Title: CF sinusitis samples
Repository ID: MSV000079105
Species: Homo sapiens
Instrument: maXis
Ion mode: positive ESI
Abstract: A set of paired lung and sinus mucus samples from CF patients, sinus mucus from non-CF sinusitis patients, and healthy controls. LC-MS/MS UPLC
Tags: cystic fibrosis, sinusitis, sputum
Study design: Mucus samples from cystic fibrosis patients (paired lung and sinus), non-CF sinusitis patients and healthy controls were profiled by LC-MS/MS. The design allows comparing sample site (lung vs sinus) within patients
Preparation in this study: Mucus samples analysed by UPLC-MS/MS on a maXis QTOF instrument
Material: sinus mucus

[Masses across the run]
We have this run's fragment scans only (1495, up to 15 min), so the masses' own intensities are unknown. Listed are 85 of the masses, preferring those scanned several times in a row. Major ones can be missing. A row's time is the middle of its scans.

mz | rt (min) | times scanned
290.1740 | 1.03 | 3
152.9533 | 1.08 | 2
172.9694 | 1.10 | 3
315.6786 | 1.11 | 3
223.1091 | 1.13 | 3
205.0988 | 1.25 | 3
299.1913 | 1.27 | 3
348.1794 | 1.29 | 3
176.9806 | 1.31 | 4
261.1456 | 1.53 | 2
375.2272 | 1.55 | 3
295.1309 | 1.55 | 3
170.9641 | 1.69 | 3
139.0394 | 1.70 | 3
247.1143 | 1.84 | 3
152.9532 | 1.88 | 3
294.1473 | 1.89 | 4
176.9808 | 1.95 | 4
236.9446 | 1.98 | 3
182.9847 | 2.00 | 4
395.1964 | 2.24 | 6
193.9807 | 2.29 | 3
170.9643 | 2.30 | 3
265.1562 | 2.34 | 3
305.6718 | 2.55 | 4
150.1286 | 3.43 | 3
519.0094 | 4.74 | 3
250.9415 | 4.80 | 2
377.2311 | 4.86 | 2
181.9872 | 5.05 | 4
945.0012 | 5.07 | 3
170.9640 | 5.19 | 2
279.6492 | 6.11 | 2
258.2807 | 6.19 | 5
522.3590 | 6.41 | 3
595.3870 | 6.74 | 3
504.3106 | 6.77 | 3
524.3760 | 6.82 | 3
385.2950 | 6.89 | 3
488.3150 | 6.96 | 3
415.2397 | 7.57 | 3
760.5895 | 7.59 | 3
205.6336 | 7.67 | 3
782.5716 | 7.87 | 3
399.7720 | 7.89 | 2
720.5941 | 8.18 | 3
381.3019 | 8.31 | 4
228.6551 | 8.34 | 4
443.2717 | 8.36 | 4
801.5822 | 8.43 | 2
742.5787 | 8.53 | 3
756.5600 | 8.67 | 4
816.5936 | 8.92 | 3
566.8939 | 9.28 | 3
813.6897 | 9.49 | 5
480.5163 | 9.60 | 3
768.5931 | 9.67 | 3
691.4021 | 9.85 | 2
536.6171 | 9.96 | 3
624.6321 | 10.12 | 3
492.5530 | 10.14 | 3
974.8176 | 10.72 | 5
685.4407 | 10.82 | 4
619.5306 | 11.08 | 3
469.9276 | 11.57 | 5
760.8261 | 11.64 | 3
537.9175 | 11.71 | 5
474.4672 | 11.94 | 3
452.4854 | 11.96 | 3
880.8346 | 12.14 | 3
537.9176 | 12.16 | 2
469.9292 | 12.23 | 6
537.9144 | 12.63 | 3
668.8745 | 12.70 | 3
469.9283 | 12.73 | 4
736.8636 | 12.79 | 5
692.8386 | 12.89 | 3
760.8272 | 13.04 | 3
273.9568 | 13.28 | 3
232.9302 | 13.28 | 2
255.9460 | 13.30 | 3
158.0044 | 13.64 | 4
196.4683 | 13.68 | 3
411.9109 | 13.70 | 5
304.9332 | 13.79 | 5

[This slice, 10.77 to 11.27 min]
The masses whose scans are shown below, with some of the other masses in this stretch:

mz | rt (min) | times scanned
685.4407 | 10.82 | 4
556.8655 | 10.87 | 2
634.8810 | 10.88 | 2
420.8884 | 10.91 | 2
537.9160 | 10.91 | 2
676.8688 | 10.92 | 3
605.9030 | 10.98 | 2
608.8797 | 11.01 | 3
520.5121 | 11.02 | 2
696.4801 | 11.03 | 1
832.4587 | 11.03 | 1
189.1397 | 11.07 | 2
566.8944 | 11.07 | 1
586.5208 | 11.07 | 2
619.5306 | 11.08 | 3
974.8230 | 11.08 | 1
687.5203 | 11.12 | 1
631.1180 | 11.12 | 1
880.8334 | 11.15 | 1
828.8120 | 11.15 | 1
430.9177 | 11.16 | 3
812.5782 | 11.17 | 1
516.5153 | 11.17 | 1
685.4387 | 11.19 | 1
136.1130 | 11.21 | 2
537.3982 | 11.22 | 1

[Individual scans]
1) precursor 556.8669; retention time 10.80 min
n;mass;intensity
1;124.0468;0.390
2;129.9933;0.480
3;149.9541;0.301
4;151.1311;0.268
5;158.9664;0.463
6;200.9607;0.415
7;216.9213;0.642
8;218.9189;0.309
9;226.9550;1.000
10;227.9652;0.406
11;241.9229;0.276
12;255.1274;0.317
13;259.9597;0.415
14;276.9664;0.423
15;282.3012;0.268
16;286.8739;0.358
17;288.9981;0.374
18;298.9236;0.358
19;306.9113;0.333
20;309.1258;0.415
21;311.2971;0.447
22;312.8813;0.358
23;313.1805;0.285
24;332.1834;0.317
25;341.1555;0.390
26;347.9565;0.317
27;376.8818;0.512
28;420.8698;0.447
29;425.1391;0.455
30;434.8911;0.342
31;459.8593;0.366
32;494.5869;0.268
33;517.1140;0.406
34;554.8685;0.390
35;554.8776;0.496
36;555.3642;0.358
Likely inorganic or metal-containing ion. (p = 0.65)

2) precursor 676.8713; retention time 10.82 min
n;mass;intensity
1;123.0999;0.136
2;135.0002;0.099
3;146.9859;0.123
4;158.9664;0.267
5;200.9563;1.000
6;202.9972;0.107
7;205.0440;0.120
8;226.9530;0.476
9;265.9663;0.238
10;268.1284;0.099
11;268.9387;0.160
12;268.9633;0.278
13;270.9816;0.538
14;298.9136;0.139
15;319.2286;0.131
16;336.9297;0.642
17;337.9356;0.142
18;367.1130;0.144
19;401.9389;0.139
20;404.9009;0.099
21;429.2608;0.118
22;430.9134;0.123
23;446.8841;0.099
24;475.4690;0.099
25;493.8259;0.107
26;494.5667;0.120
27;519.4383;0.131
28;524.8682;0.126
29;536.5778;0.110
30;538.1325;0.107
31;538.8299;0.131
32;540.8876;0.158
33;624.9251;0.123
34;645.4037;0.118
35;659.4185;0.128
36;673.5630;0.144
Likely inorganic or metal-containing ion. (p = 0.65)

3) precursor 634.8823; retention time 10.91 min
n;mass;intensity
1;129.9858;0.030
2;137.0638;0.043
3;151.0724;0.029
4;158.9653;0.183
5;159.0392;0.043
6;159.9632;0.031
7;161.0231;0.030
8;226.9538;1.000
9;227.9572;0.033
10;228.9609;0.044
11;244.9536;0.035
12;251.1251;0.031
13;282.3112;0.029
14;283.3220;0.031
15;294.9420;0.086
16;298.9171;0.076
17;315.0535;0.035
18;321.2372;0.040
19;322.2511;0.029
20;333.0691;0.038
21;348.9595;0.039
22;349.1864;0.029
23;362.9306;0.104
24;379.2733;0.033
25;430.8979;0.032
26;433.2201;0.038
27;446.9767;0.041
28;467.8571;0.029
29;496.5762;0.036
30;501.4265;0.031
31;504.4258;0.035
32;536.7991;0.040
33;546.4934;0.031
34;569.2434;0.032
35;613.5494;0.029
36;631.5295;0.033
Likely inorganic or metal-containing ion. This scan alone may not settle the call. (p = 0.78)

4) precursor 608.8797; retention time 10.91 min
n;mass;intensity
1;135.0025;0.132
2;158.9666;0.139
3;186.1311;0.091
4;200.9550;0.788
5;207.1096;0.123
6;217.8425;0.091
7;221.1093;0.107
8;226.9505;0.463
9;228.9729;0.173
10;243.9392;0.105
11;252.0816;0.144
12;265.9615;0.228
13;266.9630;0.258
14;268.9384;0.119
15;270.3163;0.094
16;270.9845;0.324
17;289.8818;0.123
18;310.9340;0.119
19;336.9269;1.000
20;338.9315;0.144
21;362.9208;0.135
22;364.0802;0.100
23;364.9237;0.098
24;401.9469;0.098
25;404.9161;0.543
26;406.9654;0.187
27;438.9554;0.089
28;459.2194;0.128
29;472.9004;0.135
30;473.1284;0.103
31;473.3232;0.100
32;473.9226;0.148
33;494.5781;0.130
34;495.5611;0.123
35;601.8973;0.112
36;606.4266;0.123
Likely inorganic or metal-containing ion. (p = 0.65)

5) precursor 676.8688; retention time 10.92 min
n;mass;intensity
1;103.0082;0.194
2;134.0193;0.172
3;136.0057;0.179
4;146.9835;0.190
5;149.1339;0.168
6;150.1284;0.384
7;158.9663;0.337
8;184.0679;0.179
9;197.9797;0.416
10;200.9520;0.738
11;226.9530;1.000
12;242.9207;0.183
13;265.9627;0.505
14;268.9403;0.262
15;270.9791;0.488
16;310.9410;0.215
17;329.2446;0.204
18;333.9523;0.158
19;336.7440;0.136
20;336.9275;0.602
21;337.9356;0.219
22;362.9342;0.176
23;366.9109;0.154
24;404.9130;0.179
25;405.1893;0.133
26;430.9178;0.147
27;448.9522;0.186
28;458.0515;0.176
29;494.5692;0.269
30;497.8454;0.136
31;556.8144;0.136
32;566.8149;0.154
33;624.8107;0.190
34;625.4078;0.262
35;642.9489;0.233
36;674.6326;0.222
Likely inorganic or metal-containing ion. (p = 0.65)

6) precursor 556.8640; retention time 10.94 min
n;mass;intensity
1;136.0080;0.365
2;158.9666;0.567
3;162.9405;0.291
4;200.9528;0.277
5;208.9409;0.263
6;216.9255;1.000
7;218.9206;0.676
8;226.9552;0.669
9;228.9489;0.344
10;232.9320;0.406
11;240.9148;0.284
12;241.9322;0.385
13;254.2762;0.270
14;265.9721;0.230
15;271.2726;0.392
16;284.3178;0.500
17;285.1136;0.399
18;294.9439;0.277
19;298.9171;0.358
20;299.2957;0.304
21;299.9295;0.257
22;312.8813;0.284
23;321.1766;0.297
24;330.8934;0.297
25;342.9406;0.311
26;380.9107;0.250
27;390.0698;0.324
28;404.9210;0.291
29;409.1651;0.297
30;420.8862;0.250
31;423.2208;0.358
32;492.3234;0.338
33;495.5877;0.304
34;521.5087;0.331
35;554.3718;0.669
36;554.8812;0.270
Likely inorganic or metal-containing ion. (p = 0.65)

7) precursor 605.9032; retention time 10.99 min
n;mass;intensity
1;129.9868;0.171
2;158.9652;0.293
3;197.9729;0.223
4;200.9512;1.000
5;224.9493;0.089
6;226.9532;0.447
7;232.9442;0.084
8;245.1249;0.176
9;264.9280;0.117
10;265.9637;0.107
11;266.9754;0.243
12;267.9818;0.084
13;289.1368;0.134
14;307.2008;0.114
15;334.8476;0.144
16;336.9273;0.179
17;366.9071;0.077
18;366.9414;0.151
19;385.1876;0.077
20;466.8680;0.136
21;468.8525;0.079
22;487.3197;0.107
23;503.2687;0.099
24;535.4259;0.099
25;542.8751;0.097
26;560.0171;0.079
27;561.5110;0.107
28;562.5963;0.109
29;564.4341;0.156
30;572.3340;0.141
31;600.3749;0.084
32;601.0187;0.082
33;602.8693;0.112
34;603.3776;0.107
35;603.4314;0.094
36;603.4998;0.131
Likely inorganic or metal-containing ion. (p = 0.65)

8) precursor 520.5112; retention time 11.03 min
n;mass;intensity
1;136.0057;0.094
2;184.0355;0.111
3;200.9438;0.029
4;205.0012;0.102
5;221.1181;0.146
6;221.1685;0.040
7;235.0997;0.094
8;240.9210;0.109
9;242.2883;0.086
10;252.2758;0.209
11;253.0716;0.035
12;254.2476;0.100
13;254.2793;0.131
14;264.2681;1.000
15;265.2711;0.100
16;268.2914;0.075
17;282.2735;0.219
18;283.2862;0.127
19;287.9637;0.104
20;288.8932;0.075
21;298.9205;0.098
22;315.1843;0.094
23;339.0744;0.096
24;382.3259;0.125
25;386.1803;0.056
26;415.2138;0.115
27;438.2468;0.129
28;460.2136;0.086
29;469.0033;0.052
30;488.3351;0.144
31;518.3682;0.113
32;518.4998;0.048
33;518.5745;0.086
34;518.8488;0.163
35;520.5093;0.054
Fragments are those of a ceramide. Mass fits Cer 18:1;O2/16:0, C34H67NO3, as [M+H-H2O]+.

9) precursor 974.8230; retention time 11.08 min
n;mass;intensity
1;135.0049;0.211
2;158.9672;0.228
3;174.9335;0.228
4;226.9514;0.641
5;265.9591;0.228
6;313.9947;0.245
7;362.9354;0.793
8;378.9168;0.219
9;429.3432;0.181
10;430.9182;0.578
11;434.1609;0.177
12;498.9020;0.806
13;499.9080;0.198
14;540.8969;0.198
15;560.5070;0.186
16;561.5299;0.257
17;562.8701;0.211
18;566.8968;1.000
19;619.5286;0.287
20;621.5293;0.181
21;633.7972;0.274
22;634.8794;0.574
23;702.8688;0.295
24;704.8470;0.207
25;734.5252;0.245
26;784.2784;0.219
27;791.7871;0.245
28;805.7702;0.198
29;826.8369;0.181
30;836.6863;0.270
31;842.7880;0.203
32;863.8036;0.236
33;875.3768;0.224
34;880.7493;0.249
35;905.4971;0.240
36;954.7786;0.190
Ion formula probably C63H108NO6+. Some main peaks are unassigned, so the spectrum may be mixed.

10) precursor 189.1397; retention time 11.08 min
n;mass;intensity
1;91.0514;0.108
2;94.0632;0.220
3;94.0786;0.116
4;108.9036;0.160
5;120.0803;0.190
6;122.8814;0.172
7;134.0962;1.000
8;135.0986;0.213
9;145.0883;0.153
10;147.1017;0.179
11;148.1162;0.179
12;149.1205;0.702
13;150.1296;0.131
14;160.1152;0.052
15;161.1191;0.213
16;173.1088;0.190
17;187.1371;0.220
The ion is C12H17N2+. This scan alone may not settle the call.

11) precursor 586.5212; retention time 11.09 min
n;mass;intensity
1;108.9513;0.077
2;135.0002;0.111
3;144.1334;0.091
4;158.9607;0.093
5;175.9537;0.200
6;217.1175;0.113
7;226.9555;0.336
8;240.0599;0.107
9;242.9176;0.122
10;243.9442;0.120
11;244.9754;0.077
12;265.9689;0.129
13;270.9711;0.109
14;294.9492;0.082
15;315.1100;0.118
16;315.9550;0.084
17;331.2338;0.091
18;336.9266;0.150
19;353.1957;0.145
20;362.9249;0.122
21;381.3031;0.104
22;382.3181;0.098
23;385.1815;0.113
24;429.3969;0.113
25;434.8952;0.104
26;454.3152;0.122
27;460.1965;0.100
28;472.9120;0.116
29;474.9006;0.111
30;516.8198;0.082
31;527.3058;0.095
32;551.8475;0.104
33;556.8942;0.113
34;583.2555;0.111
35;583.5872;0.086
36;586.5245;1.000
Likely inorganic or metal-containing ion. (p = 0.65)

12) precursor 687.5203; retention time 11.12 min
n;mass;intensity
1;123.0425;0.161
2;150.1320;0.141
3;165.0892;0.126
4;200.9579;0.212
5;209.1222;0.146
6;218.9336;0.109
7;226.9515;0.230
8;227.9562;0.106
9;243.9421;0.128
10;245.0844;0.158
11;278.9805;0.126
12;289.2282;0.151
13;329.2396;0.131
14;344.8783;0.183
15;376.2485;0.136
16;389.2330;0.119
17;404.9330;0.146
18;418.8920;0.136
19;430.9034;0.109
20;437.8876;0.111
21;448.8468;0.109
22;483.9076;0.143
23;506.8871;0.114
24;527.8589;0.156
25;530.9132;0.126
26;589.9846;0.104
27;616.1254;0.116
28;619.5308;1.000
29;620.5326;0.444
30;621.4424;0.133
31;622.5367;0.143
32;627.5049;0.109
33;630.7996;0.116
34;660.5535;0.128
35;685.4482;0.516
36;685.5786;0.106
Likely inorganic or metal-containing ion. (p = 0.65)

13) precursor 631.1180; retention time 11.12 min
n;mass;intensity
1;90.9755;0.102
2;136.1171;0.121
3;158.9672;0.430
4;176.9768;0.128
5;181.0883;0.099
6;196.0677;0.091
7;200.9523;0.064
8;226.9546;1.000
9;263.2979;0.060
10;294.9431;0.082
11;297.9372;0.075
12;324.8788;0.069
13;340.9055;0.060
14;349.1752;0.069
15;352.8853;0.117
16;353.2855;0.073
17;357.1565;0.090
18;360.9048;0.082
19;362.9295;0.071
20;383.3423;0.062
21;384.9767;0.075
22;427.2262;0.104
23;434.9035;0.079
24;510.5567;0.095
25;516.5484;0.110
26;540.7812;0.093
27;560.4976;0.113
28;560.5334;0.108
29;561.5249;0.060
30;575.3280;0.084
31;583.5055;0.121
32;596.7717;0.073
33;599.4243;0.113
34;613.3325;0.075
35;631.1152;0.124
Likely inorganic or metal-containing ion. (p = 0.65)

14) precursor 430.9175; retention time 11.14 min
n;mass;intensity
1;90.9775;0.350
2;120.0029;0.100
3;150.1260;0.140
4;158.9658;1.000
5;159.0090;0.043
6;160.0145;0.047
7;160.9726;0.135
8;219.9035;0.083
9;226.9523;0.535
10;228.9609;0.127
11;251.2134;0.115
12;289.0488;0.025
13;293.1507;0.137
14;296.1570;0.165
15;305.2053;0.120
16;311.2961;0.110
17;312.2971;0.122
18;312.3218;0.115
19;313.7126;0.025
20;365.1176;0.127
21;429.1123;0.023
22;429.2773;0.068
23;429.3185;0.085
Likely salt cluster ion. This scan alone may not settle the call. (p = 0.78)

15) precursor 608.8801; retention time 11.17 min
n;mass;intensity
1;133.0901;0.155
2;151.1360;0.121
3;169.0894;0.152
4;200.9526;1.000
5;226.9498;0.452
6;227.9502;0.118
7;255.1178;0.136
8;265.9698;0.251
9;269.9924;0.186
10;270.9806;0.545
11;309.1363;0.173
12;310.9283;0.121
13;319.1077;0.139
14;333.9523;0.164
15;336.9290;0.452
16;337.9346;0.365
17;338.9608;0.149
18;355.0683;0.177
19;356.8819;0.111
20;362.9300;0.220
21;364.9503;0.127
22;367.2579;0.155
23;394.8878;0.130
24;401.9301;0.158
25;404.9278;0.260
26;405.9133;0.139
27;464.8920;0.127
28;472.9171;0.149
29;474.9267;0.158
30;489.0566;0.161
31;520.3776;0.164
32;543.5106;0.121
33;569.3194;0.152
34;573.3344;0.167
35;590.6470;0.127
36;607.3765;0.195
Likely inorganic or metal-containing ion. (p = 0.65)

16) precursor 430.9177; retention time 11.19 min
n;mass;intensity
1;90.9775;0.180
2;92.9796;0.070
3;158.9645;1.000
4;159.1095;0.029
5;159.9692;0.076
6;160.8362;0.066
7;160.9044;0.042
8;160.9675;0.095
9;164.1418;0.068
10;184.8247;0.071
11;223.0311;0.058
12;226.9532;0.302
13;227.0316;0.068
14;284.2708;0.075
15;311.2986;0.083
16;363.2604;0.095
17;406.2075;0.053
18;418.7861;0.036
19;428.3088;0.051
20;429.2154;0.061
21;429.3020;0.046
Likely salt cluster ion. (p = 0.80)

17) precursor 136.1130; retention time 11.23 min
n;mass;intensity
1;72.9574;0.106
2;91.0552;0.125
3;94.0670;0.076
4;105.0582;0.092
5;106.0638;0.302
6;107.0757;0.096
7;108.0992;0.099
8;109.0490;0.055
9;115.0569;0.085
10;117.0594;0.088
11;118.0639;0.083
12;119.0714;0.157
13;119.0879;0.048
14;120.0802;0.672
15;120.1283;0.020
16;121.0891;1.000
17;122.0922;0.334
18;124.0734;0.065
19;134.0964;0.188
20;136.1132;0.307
Ion formula probably C9H14N+. The call may need more than this one scan.

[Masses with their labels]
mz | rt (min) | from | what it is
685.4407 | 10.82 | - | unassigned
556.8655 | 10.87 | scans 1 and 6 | probably an inorganic or metal-containing ion
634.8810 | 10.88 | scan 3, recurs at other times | probably an inorganic or metal-containing ion (perhaps background, or a peak's tail)
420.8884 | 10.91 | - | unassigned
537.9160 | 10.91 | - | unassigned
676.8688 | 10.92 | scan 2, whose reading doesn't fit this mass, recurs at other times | unassigned (perhaps background, or a peak's tail)
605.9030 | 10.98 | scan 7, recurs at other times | probably an inorganic or metal-containing ion (perhaps background, or a peak's tail)
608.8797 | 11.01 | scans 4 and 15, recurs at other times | probably an inorganic or metal-containing ion (perhaps background, or a peak's tail)
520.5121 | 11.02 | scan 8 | Cer 18:1;O2/16:0, C34H67NO3 [M+H-H2O]+
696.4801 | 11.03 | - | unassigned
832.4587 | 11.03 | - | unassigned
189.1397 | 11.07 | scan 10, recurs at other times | probably C12H17N2+ (perhaps background, or a peak's tail)
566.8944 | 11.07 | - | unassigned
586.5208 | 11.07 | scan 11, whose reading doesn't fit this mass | unassigned
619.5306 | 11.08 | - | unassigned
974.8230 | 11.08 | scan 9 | tentatively C63H108NO6+ (the spectrum may be mixed)
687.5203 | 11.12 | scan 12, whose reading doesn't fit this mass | unassigned
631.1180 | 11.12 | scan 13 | probably an inorganic or metal-containing ion
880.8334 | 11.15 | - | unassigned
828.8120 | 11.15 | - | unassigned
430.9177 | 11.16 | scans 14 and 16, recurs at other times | probably a salt cluster ion (perhaps background, or a peak's tail)
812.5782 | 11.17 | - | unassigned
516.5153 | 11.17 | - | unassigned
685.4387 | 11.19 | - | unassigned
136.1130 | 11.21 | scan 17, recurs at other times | tentatively C9H14N+ (perhaps background, or a peak's tail)
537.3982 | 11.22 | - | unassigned